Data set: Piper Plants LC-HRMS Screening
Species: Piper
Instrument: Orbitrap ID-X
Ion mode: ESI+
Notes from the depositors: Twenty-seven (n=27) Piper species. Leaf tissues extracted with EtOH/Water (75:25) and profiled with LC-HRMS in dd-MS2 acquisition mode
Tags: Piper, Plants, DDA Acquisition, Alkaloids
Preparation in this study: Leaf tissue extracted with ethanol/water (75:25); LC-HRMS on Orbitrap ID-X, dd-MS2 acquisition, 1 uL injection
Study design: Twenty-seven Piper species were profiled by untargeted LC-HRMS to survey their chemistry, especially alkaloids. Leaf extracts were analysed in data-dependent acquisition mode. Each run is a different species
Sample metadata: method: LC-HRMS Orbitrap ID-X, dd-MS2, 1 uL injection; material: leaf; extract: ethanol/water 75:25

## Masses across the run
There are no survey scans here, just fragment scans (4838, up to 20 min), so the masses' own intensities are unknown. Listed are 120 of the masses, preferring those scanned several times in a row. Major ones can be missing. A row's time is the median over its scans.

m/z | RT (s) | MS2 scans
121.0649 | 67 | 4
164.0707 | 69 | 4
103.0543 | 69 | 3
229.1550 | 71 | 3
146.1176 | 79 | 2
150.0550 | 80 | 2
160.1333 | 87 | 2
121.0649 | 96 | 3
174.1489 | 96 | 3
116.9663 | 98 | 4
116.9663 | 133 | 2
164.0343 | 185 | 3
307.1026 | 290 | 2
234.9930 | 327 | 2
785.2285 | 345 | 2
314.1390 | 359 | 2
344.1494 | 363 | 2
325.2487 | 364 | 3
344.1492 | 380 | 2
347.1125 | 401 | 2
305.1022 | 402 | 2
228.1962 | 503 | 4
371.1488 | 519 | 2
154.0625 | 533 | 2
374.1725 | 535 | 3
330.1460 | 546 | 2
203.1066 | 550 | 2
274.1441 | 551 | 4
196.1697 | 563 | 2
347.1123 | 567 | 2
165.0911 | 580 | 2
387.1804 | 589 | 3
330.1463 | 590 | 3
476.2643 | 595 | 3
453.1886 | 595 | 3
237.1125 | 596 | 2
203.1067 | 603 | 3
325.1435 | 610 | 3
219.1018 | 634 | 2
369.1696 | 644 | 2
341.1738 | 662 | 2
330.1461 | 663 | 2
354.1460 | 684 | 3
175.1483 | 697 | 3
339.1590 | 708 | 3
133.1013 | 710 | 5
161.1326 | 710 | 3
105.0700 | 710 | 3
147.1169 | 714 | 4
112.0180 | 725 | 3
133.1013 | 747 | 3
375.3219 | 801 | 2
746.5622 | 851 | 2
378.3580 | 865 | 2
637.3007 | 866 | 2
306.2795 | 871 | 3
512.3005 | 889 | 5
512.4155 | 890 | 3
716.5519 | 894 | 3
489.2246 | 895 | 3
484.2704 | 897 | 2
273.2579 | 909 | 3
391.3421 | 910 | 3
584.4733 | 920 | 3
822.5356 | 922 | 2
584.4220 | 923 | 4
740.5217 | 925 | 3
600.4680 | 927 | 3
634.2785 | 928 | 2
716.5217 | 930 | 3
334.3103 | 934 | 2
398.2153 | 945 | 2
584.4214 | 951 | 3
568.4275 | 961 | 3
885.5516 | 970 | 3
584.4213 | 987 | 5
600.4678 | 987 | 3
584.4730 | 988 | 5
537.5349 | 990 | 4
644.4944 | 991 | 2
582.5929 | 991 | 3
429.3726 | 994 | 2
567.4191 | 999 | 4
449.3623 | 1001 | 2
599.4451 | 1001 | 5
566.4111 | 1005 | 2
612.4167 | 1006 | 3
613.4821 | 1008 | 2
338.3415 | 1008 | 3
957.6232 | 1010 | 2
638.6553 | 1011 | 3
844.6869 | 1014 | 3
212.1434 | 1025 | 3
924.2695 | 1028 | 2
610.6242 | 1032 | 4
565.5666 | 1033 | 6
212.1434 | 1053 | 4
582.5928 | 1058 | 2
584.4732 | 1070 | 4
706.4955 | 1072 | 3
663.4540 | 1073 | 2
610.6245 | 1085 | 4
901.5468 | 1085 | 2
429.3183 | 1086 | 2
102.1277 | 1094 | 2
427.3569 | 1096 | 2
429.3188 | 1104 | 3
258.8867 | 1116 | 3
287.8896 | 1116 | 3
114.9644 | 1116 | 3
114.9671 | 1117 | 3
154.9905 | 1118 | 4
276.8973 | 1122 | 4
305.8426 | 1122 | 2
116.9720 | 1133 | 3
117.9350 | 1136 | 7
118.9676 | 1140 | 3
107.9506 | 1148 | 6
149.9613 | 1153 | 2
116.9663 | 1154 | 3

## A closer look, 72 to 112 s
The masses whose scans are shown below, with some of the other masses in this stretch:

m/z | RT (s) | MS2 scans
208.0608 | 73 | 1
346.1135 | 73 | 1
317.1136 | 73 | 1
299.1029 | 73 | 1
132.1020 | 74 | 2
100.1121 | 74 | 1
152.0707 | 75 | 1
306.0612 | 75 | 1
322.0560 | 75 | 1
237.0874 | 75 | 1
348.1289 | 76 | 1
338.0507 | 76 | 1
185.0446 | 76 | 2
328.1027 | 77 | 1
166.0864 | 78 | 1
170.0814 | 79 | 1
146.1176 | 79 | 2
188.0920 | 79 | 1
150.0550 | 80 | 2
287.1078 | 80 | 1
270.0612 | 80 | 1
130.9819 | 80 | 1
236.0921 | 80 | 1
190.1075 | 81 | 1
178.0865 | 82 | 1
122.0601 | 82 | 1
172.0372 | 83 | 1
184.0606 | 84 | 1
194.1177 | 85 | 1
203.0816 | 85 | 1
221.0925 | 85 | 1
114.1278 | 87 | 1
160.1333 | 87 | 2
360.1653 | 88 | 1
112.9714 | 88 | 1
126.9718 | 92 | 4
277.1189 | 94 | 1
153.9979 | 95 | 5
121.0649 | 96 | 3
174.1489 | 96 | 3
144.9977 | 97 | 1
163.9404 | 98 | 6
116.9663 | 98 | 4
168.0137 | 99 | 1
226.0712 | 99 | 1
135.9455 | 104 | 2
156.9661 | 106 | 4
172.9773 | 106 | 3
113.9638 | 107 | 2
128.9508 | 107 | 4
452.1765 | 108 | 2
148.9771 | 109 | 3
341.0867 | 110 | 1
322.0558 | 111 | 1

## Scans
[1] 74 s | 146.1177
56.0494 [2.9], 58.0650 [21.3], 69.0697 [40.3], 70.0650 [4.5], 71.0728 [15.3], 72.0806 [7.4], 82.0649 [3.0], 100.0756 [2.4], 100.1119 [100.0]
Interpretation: N-Methylisoleucine, C7H15NO2, [M+H]+, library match (level 2). SMILES CCC(C)C(NC)C(=O)O Isomers are not excluded.
Peak assignments:
m/z 56.0494 C3H6N+ (C4H10O2 lost)
m/z 58.0650 C3H8N+ (C4H8O2 lost)
m/z 69.0697 C5H9+ (C2H7NO2 lost)
m/z 70.0650 C4H8N+ (C3H8O2 lost)
m/z 72.0806 C4H10N+ (C3H6O2 lost)
m/z 100.1119 C6H14N+ (CH2O2 lost)

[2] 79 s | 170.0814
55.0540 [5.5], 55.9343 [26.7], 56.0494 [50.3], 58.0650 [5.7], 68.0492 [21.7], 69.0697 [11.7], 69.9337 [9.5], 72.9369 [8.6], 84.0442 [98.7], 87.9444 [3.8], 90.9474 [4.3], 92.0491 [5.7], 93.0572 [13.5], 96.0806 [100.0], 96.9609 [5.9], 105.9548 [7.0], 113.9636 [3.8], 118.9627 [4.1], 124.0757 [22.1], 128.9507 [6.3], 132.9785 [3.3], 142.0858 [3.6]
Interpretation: Ion formula C8H12NO3+; adduct and structure open.
Peak assignments:
m/z 55.0540 C4H7+
m/z 56.0494 C3H6N+
m/z 58.0650 C3H8N+
m/z 68.0492 C4H6N+
m/z 69.0697 C5H9+
m/z 84.0442 C4H6NO+ (C4H6O2 lost)
m/z 92.0491 C6H6N+ (C2H6O3 lost)
m/z 93.0572 C6H7N+•
m/z 96.0806 C6H10N+ (C2H2O3 lost)
m/z 124.0757 C7H10NO+ (CH2O2 lost)
Chance of each structure for C8H11NO3 [M+H]+:
prop-2-enyl (2S)-5-oxopyrrolidine-2-carboxylate, C=CCOC(=O)C1CCC(=O)N1, p=10%
1-cyclopropyl-5-oxopyrrolidine-2-carboxylic acid, O=C(O)C1CCC(=O)N1C1CC1, p=8%
other, p=82%

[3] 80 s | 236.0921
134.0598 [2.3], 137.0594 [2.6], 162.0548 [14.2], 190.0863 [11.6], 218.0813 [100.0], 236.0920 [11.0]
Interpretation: Ion C12H14NO4+, likely [M+H]+ of C12H13NO4; structure open.
Peak assignments:
m/z 162.0548 C9H8NO2+ (C3H6O2 lost)
m/z 190.0863 C11H12NO2+ (CH2O2 lost)
m/z 218.0813 C12H12NO3+ (H2O lost)
m/z 236.0920 precursor

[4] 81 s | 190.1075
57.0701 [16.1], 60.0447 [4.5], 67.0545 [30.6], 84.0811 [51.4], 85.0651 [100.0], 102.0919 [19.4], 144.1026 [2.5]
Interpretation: Ion formula C8H16NO4+; adduct and structure open.
Peak assignments:
m/z 57.0701 C4H9+
m/z 60.0447 C2H6NO+
m/z 67.0545 C5H7+
m/z 84.0811 C5H10N+
m/z 85.0651 C5H9O+
m/z 102.0919 C5H12NO+ (C3H4O3 lost)

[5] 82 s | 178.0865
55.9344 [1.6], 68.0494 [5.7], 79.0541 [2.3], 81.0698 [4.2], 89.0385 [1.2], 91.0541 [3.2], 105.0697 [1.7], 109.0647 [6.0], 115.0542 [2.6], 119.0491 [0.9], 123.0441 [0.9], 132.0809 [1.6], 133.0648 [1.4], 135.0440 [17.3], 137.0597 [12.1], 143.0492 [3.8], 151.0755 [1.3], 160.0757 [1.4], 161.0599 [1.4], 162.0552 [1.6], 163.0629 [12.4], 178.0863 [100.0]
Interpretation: Ion formula C10H12NO2+; adduct and structure open.
Peak assignments:
m/z 68.0494 C4H6N+
m/z 79.0541 C6H7+ (C4H5NO2 lost)
m/z 81.0698 C6H9+ (C4H3NO2 lost)
m/z 89.0385 C7H5+ (C3H7NO2 lost)
m/z 91.0541 C7H7+ (C3H5NO2 lost)
m/z 105.0697 C8H9+ (C2H3NO2 lost)
m/z 109.0647 C7H9O+ (C3H3NO lost)
m/z 115.0542 C9H7+ (CH5NO2 lost)
m/z 119.0491 C8H7O+ (C2H5NO lost)
m/z 123.0441 C7H7O2+ (C3H5N lost)
m/z 132.0809 C9H10N+ (CH2O2 lost)
m/z 133.0648 C9H9O+ (CH3NO lost)
m/z 135.0440 C8H7O2+ (C2H5N lost)
m/z 137.0597 C8H9O2+ (C2H3N lost)
m/z 143.0492 C10H7O+ (H2O + NH3 lost)
m/z 151.0755 C9H11O2+ (HCN lost)
m/z 160.0757 C10H10NO+ (H2O lost)
m/z 161.0599 C10H9O2+ (NH3 lost)
m/z 162.0552 C9H8NO2+ (CH4 lost)
m/z 163.0629 C9H9NO2+•
m/z 178.0863 precursor

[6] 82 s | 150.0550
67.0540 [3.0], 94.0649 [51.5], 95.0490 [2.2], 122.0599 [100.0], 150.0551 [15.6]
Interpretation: Ion formula C8H8NO2+; adduct and structure open.
Peak assignments:
m/z 94.0649 C6H8N+ (C2O2 lost)
m/z 122.0599 C7H8NO+ (CO lost)
m/z 150.0551 precursor

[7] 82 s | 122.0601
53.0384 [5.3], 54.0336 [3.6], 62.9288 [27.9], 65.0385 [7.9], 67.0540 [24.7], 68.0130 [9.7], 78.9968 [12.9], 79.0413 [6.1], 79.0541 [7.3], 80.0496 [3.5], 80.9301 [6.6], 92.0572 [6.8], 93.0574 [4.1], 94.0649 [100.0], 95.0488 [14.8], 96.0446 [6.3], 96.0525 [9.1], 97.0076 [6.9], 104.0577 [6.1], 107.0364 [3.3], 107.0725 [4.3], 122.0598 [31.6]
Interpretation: Ion formula C7H8NO+; adduct and structure open.
Peak assignments:
m/z 53.0384 C4H5+ (C3H3NO lost)
m/z 65.0385 C5H5+ (C2H3NO lost)
m/z 67.0540 C5H7+ (C2HNO lost)
m/z 68.0130 C3H2NO+ (C4H6 lost)
m/z 79.0541 C6H7+ (HNCO lost)
m/z 94.0649 C6H8N+ (CO lost)
m/z 95.0488 C6H7O+ (HCN lost)
m/z 96.0446 C5H6NO+ (C2H2 lost)
m/z 122.0598 precursor

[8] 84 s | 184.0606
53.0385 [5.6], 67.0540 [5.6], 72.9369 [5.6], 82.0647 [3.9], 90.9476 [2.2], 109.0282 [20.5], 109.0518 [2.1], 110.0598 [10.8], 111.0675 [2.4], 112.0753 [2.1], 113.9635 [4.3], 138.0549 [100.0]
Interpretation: Ion formula C8H10NO4+; adduct and structure open.
Peak assignments:
m/z 53.0385 C4H5+
m/z 67.0540 C5H7+
m/z 109.0282 C6H5O2+ (C2H5NO2 lost)
m/z 110.0598 C6H8NO+ (C2H2O3 lost)
m/z 138.0549 C7H8NO2+ (CH2O2 lost)
Chance of each structure for C8H9NO4 [M+H]+:
2-(4-methyl-2,6-dioxo-3H-pyridin-1-yl)acetic acid, CC1=CC(=O)N(CC(=O)O)C(=O)C1, p=14%
other, p=86%

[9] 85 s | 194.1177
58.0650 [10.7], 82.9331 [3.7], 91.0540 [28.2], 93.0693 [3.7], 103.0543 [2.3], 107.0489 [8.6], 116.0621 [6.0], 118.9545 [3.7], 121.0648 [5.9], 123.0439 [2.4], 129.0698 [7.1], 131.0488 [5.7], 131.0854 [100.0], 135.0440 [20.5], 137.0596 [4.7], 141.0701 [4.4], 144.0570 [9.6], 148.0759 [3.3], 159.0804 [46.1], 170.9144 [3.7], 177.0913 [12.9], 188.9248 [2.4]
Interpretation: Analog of Salsolinol (CC1NCCc2cc(O)c(O)cc21); mass difference +14.0157, +CH2. 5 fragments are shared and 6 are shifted. So [M+H]+ of C11H15NO2. The scaffold is a hypothesis.
Peak assignments:
m/z 91.0540 C7H7+
m/z 93.0693 C7H9+
m/z 107.0489 C7H7O+ (C4H9NO lost)
m/z 121.0648 C8H9O+ (C3H7NO lost)
m/z 123.0439 C7H7O2+ (C4H9N lost)
m/z 129.0698 C10H9+
m/z 131.0854 C10H11+ (CH5NO2 lost)
m/z 135.0440 C8H7O2+ (C3H9N lost)
m/z 137.0596 C8H9O2+ (C3H7N lost)
m/z 141.0701 C11H9+ (2 H2O + NH3 lost)
m/z 159.0804 C11H11O+ (H2O + NH3 lost)
m/z 177.0913 C11H13O2+ (NH3 lost)

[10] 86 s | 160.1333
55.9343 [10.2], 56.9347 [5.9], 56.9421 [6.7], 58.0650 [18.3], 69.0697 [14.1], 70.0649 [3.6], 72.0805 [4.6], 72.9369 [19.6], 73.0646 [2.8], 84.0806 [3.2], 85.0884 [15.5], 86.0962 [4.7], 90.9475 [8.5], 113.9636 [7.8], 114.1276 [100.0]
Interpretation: Ion formula C8H18NO2+; adduct and structure open. Likely class: Carboxylic acids and derivatives.
Peak assignments:
m/z 58.0650 C3H8N+
m/z 69.0697 C5H9+ (C3H9NO2 lost)
m/z 72.0805 C4H10N+ (C4H8O2 lost)
m/z 86.0962 C5H12N+ (C3H6O2 lost)
m/z 114.1276 C7H16N+ (CH2O2 lost)

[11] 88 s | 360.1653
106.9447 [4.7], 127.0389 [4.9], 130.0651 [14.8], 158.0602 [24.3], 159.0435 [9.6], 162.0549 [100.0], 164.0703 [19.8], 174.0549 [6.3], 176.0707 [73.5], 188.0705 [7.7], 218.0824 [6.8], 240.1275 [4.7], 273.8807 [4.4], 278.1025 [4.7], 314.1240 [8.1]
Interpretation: Ion formula probably C16H26NO8+.
Peak assignments:
m/z 127.0389 C6H7O3+
m/z 130.0651 C9H8N+
m/z 158.0602 C10H8NO+
m/z 159.0435 C10H7O2+
m/z 162.0549 C9H8NO2+
m/z 164.0703 C9H10NO2+
m/z 174.0549 C10H8NO2+
m/z 176.0707 C10H10NO2+
m/z 188.0705 C11H10NO2+
m/z 278.1025 C14H16NO5+
m/z 314.1240 C14H20NO7+ (C2H6O lost)

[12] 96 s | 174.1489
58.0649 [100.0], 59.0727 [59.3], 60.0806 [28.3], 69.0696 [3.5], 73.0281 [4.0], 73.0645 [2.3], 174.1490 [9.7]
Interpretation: Ion formula C9H20NO2+; adduct and structure open. Likely class: Carboxylic acids and derivatives.
Peak assignments:
m/z 58.0649 C3H8N+
m/z 60.0806 C3H10N+
m/z 174.1490 precursor

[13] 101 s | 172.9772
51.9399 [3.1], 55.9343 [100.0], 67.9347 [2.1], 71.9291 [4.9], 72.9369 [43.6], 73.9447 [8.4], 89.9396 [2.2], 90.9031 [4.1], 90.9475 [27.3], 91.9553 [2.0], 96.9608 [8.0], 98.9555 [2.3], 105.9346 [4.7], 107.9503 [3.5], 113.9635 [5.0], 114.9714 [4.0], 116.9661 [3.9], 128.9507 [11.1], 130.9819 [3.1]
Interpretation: Likely inorganic or metal-containing ion.

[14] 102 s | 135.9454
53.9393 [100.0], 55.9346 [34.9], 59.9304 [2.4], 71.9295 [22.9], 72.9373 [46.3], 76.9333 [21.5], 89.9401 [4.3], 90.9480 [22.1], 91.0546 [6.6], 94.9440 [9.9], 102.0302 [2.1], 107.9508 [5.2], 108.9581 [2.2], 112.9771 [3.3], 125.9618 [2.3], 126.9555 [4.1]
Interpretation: Likely inorganic or metal-containing ion.

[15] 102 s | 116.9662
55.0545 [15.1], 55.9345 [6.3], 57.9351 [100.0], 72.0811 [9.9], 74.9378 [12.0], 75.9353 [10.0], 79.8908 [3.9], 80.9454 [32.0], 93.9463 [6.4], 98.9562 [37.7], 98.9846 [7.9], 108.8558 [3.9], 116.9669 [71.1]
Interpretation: Likely inorganic or metal-containing ion.

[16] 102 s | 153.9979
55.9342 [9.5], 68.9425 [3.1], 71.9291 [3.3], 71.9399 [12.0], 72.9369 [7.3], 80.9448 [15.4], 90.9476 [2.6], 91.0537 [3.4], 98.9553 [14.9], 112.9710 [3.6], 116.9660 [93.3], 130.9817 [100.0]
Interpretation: Likely inorganic or metal-containing ion.

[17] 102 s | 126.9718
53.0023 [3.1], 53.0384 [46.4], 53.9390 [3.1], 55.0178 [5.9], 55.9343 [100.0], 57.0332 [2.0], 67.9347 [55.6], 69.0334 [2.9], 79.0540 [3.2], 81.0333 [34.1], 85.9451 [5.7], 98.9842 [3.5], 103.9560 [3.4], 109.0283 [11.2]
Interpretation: Probably not a sample metabolite as such: iron adduct ion, FeC3H5NO+.

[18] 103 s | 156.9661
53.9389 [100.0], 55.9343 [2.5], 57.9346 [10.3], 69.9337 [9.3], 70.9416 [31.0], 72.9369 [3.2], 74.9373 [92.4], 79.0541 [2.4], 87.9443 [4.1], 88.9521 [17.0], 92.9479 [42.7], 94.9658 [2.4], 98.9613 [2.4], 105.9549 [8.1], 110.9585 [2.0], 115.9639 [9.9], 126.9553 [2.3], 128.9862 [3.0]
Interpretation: Likely inorganic or metal-containing ion.

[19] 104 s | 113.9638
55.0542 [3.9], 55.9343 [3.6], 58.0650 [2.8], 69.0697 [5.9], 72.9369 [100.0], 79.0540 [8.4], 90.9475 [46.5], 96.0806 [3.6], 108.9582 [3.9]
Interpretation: Probably not a sample metabolite as such: iron adduct ion, FeC2H4NO+.

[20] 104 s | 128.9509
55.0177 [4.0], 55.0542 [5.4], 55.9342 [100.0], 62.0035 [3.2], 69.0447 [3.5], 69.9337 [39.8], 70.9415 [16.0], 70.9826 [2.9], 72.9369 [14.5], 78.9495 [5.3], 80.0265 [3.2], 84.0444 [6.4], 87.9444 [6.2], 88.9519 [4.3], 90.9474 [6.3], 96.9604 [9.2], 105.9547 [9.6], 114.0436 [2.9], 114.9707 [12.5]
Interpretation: Likely inorganic or metal-containing ion.

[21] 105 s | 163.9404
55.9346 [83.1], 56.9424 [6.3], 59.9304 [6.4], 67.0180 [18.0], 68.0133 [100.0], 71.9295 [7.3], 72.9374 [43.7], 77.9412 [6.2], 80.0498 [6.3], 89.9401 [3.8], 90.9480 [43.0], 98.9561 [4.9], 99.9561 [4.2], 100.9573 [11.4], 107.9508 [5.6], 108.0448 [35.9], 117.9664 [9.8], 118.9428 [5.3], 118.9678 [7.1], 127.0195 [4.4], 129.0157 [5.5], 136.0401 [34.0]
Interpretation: Probably not a sample metabolite as such: iron adduct ion, FeC2H4O5+.

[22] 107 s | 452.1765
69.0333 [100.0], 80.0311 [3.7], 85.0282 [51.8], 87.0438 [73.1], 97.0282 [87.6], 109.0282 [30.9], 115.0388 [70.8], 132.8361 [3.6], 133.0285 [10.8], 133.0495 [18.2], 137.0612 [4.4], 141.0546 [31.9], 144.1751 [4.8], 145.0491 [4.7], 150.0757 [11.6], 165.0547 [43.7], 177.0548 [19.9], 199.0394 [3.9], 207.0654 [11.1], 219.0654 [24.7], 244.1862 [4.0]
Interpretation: [M+NH4]+ of C18H26O12; a weak lead is COc1cc(OC2OC(COC3OCC(O)(CO)C3O)C(O)C(O)C2O)ccc1O or something close to it.
Peak assignments:
m/z 69.0333 C4H5O+
m/z 85.0282 C4H5O2+
m/z 87.0438 C4H7O2+
m/z 97.0282 C5H5O2+
m/z 109.0282 C6H5O2+
m/z 115.0388 C5H7O3+
m/z 133.0285 C8H5O2+
m/z 133.0495 C5H9O4+
m/z 141.0546 C7H9O3+
m/z 145.0491 C6H9O4+
m/z 150.0757 C5H12NO4+
m/z 165.0547 C9H9O3+
m/z 177.0548 C10H9O3+
m/z 207.0654 C11H11O4+
m/z 219.0654 C12H11O4+
Chance of each structure for C18H26O12 [M+NH4]+:
COc1cc(OC2OC(COC3OCC(O)(CO)C3O)C(O)C(O)C2O)ccc1O, p=32%
COc1cc(OC2OC(CO)C(O)C(O)C2OC2OCC(O)(CO)C2O)ccc1O, p=5%
other, p=63%

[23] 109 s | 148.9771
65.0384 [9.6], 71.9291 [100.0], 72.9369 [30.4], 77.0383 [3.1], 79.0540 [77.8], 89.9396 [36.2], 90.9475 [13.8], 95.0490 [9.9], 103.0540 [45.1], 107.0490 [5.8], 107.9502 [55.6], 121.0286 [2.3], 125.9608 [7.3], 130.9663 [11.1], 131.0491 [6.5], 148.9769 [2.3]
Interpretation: Likely inorganic or metal-containing ion.

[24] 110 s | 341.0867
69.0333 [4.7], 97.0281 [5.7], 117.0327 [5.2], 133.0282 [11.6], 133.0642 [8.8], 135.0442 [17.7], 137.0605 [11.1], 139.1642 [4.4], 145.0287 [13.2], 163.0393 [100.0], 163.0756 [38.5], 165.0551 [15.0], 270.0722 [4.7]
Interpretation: Ion C15H17O9+, likely [M+H]+ of C15H16O9; structure open.
Peak assignments:
m/z 69.0333 C4H5O+
m/z 97.0281 C5H5O2+
m/z 117.0327 C8H5O+
m/z 133.0282 C8H5O2+
m/z 133.0642 C9H9O+
m/z 135.0442 C8H7O2+
m/z 145.0287 C9H5O2+
m/z 163.0393 C9H7O3+
m/z 163.0756 C10H11O2+
m/z 165.0551 C9H9O3+

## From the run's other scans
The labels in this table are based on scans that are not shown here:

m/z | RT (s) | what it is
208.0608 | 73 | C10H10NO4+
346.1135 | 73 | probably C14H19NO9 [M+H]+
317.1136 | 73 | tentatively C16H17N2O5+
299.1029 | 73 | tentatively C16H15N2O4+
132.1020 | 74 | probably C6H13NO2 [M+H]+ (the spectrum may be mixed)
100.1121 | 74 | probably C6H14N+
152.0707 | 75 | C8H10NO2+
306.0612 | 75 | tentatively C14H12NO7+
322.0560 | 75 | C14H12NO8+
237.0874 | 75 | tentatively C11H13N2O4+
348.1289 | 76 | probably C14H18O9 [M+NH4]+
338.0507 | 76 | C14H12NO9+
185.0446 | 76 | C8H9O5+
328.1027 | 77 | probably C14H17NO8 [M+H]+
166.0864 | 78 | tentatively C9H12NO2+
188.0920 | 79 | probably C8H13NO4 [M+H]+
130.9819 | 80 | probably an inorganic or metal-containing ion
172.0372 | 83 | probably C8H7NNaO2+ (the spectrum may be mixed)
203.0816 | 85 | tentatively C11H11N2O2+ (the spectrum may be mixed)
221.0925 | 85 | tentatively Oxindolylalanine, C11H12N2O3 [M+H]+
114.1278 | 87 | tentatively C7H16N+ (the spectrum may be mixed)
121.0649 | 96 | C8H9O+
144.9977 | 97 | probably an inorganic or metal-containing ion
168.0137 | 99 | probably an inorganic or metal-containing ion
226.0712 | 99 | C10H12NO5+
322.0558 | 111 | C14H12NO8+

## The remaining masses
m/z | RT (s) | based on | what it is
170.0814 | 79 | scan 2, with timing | probably [M+H-H2O]+ of the molecule that gives 188.0920 (C8H13NO4)
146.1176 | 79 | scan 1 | putatively N-Methylisoleucine or an isomer, C7H15NO2 [M+H]+
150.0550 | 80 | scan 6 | C8H8NO2+
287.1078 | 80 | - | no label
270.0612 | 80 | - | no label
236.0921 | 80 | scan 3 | probably C12H13NO4 [M+H]+
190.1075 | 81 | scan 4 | C8H16NO4+
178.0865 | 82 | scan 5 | C10H12NO2+
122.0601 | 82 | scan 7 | C7H8NO+
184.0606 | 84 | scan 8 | C8H10NO4+
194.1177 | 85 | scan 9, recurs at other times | probably C11H15NO2 [M+H]+ (perhaps background, or a peak's tail)
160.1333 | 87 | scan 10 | C8H18NO2+
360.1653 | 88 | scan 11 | tentatively C16H26NO8+
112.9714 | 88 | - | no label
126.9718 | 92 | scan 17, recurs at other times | probably an iron adduct ion (perhaps background, or a peak's tail)
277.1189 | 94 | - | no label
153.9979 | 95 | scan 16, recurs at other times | probably an inorganic or metal-containing ion (perhaps background, or a peak's tail)
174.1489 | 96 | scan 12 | C9H20NO2+
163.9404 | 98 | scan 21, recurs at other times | probably an iron adduct ion (perhaps background, or a peak's tail)
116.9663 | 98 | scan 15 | probably an inorganic or metal-containing ion
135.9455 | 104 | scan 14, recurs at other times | probably an inorganic or metal-containing ion (perhaps background, or a peak's tail)
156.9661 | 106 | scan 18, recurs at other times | probably an inorganic or metal-containing ion (perhaps background, or a peak's tail)
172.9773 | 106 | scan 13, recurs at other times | probably an inorganic or metal-containing ion (perhaps background, or a peak's tail)
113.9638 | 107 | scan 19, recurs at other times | probably an iron adduct ion (perhaps background, or a peak's tail)
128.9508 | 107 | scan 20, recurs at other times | probably an inorganic or metal-containing ion (perhaps background, or a peak's tail)
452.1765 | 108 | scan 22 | tentatively COc1cc(OC2OC(COC3OCC(O)(CO)C3O)C(O)C(O)C2O)ccc1O or an isomer, C18H26O12 [M+NH4]+
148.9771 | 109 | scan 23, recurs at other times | probably an inorganic or metal-containing ion (perhaps background, or a peak's tail)
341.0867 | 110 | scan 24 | probably C15H16O9 [M+H]+

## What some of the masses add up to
- At 79 s, 2 masses probably come from one molecule, C8H13NO4: 188.0920 [M+H]+ and 170.0814 [M+H-H2O]+.